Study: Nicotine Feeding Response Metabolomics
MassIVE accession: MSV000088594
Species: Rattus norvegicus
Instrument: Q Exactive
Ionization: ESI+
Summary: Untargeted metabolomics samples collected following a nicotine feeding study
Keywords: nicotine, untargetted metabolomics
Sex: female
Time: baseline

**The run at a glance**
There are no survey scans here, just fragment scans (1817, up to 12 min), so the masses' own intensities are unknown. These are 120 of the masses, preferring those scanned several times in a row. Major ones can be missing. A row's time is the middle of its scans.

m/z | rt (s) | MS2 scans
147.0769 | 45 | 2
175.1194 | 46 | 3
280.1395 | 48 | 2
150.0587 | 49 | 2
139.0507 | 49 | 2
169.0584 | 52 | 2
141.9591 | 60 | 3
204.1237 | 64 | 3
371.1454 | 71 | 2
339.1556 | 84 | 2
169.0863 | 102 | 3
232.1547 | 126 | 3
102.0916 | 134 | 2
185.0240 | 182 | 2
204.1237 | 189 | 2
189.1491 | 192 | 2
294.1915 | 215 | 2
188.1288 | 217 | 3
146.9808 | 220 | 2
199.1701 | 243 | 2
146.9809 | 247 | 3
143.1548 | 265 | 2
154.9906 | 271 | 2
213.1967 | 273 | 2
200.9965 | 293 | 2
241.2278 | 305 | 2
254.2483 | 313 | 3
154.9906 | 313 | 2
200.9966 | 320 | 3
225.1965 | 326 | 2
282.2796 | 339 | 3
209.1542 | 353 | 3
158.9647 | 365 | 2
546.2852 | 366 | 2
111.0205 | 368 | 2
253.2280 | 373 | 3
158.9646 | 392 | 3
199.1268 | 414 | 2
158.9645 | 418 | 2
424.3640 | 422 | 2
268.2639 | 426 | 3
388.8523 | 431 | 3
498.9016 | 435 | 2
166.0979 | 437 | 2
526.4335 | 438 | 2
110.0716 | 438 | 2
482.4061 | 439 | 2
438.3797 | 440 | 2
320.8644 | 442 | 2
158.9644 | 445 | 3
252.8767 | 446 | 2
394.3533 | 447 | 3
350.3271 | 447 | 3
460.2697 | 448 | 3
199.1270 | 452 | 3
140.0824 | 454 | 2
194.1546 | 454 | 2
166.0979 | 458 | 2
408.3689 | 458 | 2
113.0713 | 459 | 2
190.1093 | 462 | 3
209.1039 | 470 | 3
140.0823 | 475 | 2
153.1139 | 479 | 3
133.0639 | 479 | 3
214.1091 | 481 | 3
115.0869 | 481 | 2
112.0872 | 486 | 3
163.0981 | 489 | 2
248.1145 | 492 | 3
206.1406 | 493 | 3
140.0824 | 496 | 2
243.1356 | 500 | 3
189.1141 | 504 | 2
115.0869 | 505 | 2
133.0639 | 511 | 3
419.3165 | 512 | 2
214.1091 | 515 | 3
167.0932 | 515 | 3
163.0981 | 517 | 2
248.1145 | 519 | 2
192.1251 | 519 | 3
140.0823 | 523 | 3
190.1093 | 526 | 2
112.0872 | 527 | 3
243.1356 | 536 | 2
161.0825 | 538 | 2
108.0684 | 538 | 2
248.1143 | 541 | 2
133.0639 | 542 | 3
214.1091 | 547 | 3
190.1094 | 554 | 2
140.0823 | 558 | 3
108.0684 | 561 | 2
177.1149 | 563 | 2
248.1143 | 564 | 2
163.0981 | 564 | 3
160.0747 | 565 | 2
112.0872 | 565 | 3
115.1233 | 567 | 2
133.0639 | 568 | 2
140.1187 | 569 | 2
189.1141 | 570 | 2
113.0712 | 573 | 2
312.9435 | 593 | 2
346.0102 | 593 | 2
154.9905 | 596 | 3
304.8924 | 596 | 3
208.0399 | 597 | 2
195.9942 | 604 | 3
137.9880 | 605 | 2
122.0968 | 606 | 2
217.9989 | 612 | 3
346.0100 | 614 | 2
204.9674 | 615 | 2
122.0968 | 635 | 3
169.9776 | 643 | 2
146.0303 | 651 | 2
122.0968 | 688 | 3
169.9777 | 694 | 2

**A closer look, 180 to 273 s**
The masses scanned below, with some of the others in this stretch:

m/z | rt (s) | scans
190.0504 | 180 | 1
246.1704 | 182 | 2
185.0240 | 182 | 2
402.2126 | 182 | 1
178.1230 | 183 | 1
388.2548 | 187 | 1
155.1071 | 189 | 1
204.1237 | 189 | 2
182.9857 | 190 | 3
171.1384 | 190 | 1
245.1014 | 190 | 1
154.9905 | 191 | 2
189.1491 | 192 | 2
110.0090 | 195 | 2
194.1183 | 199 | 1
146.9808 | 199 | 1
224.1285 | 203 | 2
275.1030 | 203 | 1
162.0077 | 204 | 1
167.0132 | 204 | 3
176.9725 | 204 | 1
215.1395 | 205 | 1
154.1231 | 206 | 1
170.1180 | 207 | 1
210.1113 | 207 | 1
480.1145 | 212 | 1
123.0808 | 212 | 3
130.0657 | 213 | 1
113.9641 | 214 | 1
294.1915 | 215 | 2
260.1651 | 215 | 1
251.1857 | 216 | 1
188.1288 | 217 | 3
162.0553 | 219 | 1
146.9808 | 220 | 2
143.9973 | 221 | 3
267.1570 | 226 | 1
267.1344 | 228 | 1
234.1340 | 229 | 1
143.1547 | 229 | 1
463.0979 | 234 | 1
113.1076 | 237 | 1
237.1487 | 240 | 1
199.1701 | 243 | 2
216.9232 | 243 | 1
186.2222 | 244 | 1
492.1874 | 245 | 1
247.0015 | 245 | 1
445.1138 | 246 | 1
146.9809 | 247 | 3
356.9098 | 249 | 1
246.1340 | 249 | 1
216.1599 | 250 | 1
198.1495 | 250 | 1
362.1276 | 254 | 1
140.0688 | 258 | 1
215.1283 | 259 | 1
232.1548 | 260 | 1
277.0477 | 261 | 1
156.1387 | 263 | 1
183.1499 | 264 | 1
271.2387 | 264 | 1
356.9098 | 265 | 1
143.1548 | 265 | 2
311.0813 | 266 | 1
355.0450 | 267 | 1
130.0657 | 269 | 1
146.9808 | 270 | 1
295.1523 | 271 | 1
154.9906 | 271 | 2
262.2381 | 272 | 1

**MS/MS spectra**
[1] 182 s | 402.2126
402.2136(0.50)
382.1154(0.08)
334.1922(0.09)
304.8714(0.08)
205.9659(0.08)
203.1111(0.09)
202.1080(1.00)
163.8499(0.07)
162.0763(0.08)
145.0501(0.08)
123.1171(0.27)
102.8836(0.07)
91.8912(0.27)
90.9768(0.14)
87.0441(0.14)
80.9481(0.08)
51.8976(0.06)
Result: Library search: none. Formula candidates: C19H32NO8+, score 0.25. By mass alone: 123.1171 C9H15+, 87.0441 C4H7O2+.

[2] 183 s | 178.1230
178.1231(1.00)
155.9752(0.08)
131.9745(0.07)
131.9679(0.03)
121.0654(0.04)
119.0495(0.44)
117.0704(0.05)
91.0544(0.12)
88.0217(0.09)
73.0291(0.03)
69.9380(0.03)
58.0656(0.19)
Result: Ion formula C11H16NO+; adduct and structure open.
Peak formulas, by exact mass: 58.0656 = C3H8N+ | 91.0544 = C7H7+ (C4H9NO lost) | 117.0704 = C9H9+ (C2H7NO lost) | 119.0495 = C8H7O+ (C3H9N lost) | 121.0654 = C8H9O+ (C3H7N lost) | 178.1231 = precursor
Structure candidates for C11H16NO [M]+, most likely first: trimethyl(phenacyl)azanium, C[N+](C)(C)CC(=O)c1ccccc1, p=0.23 | (3-formylphenyl)methyl-trimethylazanium, C[N+](C)(C)Cc1cccc(C=O)c1, p=0.18 | (2-formylphenyl)methyl-trimethylazanium, C[N+](C)(C)Cc1ccccc1C=O, p=0.17 | (4-formylphenyl)methyl-trimethylazanium, C[N+](C)(C)Cc1ccc(C=O)cc1, p=0.04 | none of these, p=0.38

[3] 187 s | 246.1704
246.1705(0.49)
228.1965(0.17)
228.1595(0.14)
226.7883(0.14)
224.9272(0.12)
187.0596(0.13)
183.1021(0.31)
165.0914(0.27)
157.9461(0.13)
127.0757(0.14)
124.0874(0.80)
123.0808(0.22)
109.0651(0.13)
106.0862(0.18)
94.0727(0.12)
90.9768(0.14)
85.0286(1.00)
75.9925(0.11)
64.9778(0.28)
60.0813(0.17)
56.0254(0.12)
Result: Ion formula C12H24NO4+; adduct and structure open.
Peak formulas, by exact mass: 60.0813 = C3H10N+ | 85.0286 = C4H5O2+ | 106.0862 = C4H12NO2+ | 109.0651 = C7H9O+ | 123.0808 = C8H11O+ | 127.0757 = C7H11O2+ | 165.0914 = C10H13O2+ | 183.1021 = C10H15O3+ | 228.1595 = C12H22NO3+ (H2O lost) | 246.1705 = precursor

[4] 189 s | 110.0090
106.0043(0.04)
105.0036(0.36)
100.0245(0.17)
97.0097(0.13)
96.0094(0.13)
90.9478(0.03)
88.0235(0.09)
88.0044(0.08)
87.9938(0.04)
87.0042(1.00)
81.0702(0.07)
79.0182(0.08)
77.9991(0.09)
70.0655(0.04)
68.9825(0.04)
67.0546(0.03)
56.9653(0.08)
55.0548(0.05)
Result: Reads as magnesium adduct ion (MgC3H4NO2+).

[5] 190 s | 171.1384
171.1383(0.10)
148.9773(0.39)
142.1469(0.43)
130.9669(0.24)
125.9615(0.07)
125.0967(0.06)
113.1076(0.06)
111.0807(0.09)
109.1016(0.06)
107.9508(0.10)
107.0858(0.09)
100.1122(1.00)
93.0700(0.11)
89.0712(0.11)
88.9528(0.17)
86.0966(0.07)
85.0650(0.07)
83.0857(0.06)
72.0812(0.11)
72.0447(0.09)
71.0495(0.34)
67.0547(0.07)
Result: Likely formula C10H18O2 ([M+H]+, ion C10H19O2+). Much of the strong signal is not assigned to this ion.

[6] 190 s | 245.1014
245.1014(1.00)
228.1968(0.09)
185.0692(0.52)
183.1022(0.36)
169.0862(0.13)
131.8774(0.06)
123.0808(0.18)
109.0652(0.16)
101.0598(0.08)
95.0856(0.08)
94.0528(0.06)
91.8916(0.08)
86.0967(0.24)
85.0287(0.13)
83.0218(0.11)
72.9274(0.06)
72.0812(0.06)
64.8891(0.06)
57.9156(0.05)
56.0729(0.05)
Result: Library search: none. No formula scored well. By mass alone: 123.0808 C8H11O+, 109.0652 C7H9O+, 101.0598 C5H9O2+, 95.0856 C7H11+, 86.0967 C5H12N+, 85.0287 C4H5O2+, 72.0812 C4H10N+. Possible markers: 86.0967 (leucine or isoleucine immonium).

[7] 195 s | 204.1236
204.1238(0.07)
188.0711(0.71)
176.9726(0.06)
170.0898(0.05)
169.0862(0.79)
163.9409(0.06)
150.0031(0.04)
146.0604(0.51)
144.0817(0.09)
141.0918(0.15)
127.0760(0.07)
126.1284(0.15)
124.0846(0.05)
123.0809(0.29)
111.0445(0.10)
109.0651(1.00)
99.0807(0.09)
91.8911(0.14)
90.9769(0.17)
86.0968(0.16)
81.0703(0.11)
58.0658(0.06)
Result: Likely formula C9H14O4 ([M+NH4]+, ion C9H18NO4+). Class: Lactones.
Peak formulas, by exact mass: 81.0703 = C6H9+ | 99.0807 = C6H11O+ | 109.0651 = C7H9O+ | 111.0445 = C6H7O2+ | 123.0809 = C8H11O+ | 127.0760 = C7H11O2+ (C2H7NO2 lost) | 141.0918 = C8H13O2+ (CH5NO2 lost) | 169.0862 = C9H13O3+ (H2O + NH3 lost) | 204.1238 = precursor

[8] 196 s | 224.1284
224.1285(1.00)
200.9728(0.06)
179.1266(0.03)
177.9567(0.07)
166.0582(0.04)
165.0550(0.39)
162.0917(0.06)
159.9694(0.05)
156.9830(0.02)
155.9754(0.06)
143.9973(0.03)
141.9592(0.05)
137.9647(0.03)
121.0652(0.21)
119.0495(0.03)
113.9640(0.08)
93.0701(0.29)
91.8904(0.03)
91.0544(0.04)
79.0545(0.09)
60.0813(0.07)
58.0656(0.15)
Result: Ion formula C12H18NO3+; adduct and structure open.
Peak formulas, by exact mass: 58.0656 = C3H8N+ | 60.0813 = C3H10N+ | 79.0545 = C6H7+ | 91.0544 = C7H7+ | 93.0701 = C7H9+ | 119.0495 = C8H7O+ | 121.0652 = C8H9O+ | 162.0917 = C10H12NO+ (C2H6O2 lost) | 165.0550 = C9H9O3+ (C3H9N lost) | 224.1285 = precursor

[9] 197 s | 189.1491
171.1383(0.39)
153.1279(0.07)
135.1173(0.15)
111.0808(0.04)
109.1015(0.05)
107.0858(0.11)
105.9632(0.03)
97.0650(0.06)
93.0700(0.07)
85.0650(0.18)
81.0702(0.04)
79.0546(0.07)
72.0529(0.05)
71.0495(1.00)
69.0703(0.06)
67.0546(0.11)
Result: Likely formula C10H20O3 ([M+H]+, ion C10H21O3+).
Peak formulas, by exact mass: 67.0546 = C5H7+ | 69.0703 = C5H9+ | 71.0495 = C4H7O+ | 79.0546 = C6H7+ | 81.0702 = C6H9+ | 85.0650 = C5H9O+ | 93.0700 = C7H9+ | 97.0650 = C6H9O+ | 107.0858 = C8H11+ | 109.1015 = C8H13+ | 111.0808 = C7H11O+ | 135.1173 = C10H15+ (3 H2O lost) | 153.1279 = C10H17O+ (2 H2O lost) | 171.1383 = C10H19O2+ (H2O lost)
Structure candidates for C10H20O3 [M+H]+, most likely first: 10-Hydroxydecanoic acid, O=C(O)CCCCCCCCCO, p=0.06 | 2,6-Dimethyl-7-octene-2,3,6-triol, C=CC(C)(O)CCC(O)C(C)(C)O, p=0.04 | none of these, p=0.90

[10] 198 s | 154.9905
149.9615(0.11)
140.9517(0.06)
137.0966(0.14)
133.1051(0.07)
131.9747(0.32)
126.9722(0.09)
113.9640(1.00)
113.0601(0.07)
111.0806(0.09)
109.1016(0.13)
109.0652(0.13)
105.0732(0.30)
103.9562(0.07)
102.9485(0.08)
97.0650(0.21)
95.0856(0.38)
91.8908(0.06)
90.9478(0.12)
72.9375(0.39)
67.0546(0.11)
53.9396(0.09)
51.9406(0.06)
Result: Reads as iron adduct ion (FeC4H7N2O+).

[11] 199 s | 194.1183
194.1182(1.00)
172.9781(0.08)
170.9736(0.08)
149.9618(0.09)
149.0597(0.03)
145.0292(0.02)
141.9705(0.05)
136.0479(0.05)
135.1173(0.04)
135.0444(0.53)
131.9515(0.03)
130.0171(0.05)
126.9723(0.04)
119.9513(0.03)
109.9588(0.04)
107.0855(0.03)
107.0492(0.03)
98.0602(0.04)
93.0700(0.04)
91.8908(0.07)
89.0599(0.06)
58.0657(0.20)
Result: Ion formula probably C11H16NO2+.
Peak formulas, by exact mass: 58.0657 = C3H8N+ | 93.0700 = C7H9+ | 98.0602 = C5H8NO+ (C6H8O lost) | 107.0492 = C7H7O+ (C4H9NO lost) | 107.0855 = C8H11+ (C3H5NO2 lost) | 135.0444 = C8H7O2+ (C3H9N lost) | 135.1173 = C10H15+ (CHNO2 lost) | 149.0597 = C9H9O2+ (C2H7N lost) | 194.1182 = precursor
Structure candidates for C11H16NO2 [M]+, most likely first: (3-carboxyphenyl)methyl-trimethylazanium, C[N+](C)(C)Cc1cccc(C(=O)O)c1, p=0.46 | (4-carboxyphenyl)methyl-trimethylazanium, C[N+](C)(C)Cc1ccc(C(=O)O)cc1, p=0.05 | none of these, p=0.49

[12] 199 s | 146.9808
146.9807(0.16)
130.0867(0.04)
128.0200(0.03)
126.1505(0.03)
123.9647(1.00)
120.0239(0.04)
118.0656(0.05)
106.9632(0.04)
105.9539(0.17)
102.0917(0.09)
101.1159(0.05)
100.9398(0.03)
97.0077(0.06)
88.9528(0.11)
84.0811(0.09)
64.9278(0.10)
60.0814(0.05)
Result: Likely inorganic or metal-containing ion.

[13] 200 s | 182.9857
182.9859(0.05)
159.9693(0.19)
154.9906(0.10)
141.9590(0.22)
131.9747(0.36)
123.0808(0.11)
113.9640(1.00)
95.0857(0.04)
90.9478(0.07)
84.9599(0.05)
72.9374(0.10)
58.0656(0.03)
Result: Likely inorganic or metal-containing ion.

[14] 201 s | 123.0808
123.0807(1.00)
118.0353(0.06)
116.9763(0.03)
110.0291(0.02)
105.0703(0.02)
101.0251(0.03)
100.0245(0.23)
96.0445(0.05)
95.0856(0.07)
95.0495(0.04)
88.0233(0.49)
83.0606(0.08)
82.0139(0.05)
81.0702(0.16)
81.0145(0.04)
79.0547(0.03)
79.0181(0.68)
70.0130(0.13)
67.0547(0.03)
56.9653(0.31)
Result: Likely formula C8H10O ([M+H]+, ion C8H11O+).

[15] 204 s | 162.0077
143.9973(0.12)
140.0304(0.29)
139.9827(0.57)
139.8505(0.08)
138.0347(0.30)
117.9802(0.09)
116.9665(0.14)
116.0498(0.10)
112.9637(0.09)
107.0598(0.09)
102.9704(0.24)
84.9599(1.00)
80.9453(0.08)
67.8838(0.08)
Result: Likely inorganic or metal-containing ion.

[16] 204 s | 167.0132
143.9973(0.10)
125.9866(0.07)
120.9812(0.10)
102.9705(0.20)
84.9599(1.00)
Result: Likely inorganic or metal-containing ion.

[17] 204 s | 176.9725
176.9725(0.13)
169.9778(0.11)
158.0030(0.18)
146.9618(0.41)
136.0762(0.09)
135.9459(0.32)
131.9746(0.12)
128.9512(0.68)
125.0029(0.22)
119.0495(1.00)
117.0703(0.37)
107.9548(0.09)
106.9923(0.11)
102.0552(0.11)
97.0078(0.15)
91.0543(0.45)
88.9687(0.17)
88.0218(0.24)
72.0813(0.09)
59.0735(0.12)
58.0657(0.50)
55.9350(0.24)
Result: Reads as iron adduct ion (FeC3H7NO4+).

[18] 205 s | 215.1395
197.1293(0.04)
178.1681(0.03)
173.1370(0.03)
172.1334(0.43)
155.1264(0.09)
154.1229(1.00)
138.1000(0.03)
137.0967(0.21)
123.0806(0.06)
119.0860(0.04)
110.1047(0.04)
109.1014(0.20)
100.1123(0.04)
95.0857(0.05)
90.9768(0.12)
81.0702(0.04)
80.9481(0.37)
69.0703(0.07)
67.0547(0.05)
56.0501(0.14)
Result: [M+H]+ of C10H18N2O3; best candidate, uncertain: Dethiobiotin, CC1NC(=O)NC1CCCCCC(=O)O.
Peak formulas, by exact mass: 56.0501 = C3H6N+ | 67.0547 = C5H7+ | 69.0703 = C5H9+ | 95.0857 = C7H11+ | 109.1014 = C8H13+ | 119.0860 = C9H11+ | 123.0806 = C8H11O+ (C2H8N2O2 lost) | 137.0967 = C9H13O+ (CH6N2O2 lost) | 154.1229 = C9H16NO+ (CH3NO2 lost) | 172.1334 = C9H18NO2+ (HNCO lost) | 197.1293 = C10H17N2O2+ (H2O lost)
Structure candidates for C10H18N2O3 [M+H]+, most likely first: Dethiobiotin, CC1NC(=O)NC1CCCCCC(=O)O, p=0.60 | 2-[1-[(carbamoylamino)methyl]cyclohexyl]acetic acid, NC(=O)NCC1(CC(=O)O)CCCCC1, p=0.10 | none of these, p=0.30

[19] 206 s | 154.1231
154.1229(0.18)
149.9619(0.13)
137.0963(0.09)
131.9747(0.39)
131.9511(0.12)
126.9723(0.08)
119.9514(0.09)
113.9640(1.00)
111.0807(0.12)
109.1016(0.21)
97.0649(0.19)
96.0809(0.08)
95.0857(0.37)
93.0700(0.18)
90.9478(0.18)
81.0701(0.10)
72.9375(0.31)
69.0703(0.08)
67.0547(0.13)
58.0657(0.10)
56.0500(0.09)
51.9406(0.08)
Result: Ion formula C9H16NO+; adduct and structure open. Possibly formed in the source.

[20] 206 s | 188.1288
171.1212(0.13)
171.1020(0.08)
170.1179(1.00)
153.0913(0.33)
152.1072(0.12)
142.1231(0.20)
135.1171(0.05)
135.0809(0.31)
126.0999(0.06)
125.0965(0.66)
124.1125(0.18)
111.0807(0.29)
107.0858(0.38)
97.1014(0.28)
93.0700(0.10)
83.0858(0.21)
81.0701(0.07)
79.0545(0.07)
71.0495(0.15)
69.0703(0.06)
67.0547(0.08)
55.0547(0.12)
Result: [M+H]+ of C9H17NO3; best candidate, uncertain: 9-amino-9-oxononanoic acid, NC(=O)CCCCCCCC(=O)O. Class: Fatty Acyls.
Peak formulas, by exact mass: 55.0547 = C4H7+ | 67.0547 = C5H7+ | 69.0703 = C5H9+ | 71.0495 = C4H7O+ | 79.0545 = C6H7+ | 81.0701 = C6H9+ | 83.0858 = C6H11+ | 93.0700 = C7H9+ | 97.1014 = C7H13+ (C2H5NO3 lost) | 107.0858 = C8H11+ | 111.0807 = C7H11O+ (C2H7NO2 lost) | 124.1125 = C8H14N+ (CH2O2 + H2O lost) | 125.0965 = C8H13O+ (CH5NO2 lost) | 135.0809 = C9H11O+ (2 H2O + NH3 lost) | 142.1231 = C8H16NO+ (CH2O2 lost) | 152.1072 = C9H14NO+ (2 H2O lost) | 153.0913 = C9H13O2+ (H2O + NH3 lost) | 170.1179 = C9H16NO2+ (H2O lost) | 171.1020 = C9H15O3+ (NH3 lost)
Structure candidates for C9H17NO3 [M+H]+, most likely first: 9-amino-9-oxononanoic acid, NC(=O)CCCCCCCC(=O)O, p=0.51 | 8-amino-7-oxononanoic acid, CC(N)C(=O)CCCCCC(=O)O, p=0.07 | 8-amino-2-methyl-8-oxooctanoic acid, CC(CCCCCC(N)=O)C(=O)O, p=0.05 | none of these, p=0.37

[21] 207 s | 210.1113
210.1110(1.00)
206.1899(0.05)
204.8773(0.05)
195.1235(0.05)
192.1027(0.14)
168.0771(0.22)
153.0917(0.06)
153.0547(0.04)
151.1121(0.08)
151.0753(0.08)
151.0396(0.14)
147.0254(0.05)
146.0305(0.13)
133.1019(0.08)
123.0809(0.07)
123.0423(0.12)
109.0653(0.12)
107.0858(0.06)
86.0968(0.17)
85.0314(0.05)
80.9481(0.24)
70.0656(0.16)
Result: Ion formula C9H17NNaO3+; adduct and structure open. Another ion of the same compound would help confirm this.

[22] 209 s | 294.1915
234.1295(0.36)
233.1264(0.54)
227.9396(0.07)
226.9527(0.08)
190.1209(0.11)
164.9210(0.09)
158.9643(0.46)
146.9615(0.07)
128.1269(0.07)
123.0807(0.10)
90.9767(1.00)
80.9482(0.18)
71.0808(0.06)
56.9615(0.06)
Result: Likely inorganic or metal-containing ion. This scan alone may not settle the call.

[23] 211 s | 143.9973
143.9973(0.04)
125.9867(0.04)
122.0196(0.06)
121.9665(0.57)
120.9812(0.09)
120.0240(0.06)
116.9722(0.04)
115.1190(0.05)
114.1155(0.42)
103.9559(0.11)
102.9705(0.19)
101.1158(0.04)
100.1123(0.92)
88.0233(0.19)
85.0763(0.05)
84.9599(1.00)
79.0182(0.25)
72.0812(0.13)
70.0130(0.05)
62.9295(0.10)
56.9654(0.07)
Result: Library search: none. No formula scored well. By mass alone: 79.0182 C5H3O+.

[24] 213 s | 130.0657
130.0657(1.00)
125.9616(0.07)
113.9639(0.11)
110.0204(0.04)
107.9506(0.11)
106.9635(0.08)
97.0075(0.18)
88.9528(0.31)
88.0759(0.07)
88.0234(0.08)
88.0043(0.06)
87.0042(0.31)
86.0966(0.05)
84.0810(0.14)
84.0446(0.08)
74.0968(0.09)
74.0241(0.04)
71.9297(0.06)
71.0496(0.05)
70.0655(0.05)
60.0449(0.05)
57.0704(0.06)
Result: Ion formula probably C9H8N+. Possibly formed in the source.

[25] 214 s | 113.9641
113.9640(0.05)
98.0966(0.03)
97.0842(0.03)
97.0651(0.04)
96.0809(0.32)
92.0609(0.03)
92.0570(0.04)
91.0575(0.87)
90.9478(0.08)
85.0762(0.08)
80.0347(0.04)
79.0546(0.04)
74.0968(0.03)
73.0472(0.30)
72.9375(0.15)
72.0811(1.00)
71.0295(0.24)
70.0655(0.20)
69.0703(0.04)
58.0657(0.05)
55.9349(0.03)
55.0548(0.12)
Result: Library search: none. No formula scored well.

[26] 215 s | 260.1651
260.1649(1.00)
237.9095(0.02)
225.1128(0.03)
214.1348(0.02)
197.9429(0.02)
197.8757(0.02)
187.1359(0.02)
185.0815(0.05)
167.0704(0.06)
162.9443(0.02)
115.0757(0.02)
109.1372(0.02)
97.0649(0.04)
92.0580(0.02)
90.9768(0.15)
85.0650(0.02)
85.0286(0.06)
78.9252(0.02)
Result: Likely formula C16H21NO2 ([M+H]+, ion C16H22NO2+).

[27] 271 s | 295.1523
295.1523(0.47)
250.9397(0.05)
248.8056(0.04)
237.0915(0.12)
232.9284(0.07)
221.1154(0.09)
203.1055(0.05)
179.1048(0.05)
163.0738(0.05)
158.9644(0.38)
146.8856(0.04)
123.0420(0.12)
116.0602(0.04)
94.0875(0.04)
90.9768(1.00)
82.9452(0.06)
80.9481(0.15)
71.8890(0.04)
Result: Ion formula C14H24NaO5+; adduct and structure open. Another ion of the same compound would help confirm this. Much of the strong signal is not assigned to this ion.

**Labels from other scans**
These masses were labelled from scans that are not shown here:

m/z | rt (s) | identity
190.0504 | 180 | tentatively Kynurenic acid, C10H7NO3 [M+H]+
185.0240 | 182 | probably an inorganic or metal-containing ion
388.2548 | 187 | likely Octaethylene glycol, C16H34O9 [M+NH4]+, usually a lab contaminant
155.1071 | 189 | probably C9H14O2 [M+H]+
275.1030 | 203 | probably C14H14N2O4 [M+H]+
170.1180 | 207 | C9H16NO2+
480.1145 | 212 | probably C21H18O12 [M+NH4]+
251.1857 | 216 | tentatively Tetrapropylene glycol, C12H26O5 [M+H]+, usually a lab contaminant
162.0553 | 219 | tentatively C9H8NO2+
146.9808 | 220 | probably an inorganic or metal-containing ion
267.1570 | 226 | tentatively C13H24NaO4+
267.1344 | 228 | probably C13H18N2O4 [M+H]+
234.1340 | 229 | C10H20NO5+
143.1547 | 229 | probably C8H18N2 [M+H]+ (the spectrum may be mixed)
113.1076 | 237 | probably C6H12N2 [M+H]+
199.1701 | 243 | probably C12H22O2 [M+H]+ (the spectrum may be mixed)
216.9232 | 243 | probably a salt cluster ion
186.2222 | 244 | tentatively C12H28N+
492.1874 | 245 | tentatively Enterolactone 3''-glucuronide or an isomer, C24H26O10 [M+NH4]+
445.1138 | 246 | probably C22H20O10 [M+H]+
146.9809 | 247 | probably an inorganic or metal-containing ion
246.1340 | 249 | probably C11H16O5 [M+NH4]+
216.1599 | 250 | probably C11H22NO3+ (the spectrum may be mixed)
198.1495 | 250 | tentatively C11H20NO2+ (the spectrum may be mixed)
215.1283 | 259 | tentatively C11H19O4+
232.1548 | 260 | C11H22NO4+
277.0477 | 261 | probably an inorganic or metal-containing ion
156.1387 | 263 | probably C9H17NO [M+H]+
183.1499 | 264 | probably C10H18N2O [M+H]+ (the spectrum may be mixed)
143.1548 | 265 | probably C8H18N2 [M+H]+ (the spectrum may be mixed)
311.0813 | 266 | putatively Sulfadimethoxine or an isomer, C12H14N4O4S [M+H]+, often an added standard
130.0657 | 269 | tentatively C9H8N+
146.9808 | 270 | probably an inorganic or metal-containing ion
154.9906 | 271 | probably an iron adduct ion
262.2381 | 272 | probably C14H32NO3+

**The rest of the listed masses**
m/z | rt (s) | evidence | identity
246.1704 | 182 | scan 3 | C12H24NO4+
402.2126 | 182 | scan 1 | unlabelled
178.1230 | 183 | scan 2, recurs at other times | C11H16NO+ (perhaps background, or a peak's tail)
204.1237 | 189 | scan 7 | probably C9H14O4 [M+NH4]+
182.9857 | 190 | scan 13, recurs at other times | probably an inorganic or metal-containing ion (perhaps background, or a peak's tail)
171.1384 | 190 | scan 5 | probably C10H18O2 [M+H]+ (the spectrum may be mixed)
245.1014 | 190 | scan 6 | unlabelled
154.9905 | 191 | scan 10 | probably an iron adduct ion
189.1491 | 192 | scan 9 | probably C10H20O3 [M+H]+
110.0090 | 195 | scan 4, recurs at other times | probably a magnesium adduct ion (perhaps background, or a peak's tail)
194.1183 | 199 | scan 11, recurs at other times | tentatively C11H16NO2+ (perhaps background, or a peak's tail)
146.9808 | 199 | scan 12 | probably an inorganic or metal-containing ion
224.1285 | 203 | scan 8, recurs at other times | C12H18NO3+ (perhaps background, or a peak's tail)
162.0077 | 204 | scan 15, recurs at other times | probably an inorganic or metal-containing ion (perhaps background, or a peak's tail)
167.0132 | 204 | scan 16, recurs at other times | probably an inorganic or metal-containing ion (perhaps background, or a peak's tail)
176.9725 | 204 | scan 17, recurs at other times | probably an iron adduct ion (perhaps background, or a peak's tail)
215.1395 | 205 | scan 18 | tentatively Dethiobiotin, C10H18N2O3 [M+H]+
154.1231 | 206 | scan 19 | probably C9H16NO+
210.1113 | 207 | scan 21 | probably C9H17NNaO3+
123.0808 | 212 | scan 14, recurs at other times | probably C8H10O [M+H]+ (perhaps background, or a peak's tail)
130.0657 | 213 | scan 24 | tentatively C9H8N+
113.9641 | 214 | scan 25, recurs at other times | unlabelled (perhaps background, or a peak's tail)
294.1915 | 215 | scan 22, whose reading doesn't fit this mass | unlabelled
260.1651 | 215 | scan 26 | probably C16H21NO2 [M+H]+
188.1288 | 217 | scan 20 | tentatively 9-amino-9-oxononanoic acid, C9H17NO3 [M+H]+
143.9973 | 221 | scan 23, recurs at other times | unlabelled (perhaps background, or a peak's tail)
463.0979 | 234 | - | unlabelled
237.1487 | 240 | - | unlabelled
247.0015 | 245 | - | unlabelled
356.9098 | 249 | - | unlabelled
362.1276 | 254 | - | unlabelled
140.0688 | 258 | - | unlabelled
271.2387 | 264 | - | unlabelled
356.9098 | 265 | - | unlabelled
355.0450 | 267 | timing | probably [M+2Na-H]+ of the molecule that gives 311.0813 (putatively Sulfadimethoxine or an isomer), often an added standard
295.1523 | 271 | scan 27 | probably C14H24NaO5+ (the spectrum may be mixed)

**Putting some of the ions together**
- At 266 s, 2 masses probably come from one molecule, putatively Sulfadimethoxine or an isomer (C12H14N4O4S), often an added standard: 311.0813 [M+H]+ and 355.0450 [M+2Na-H]+.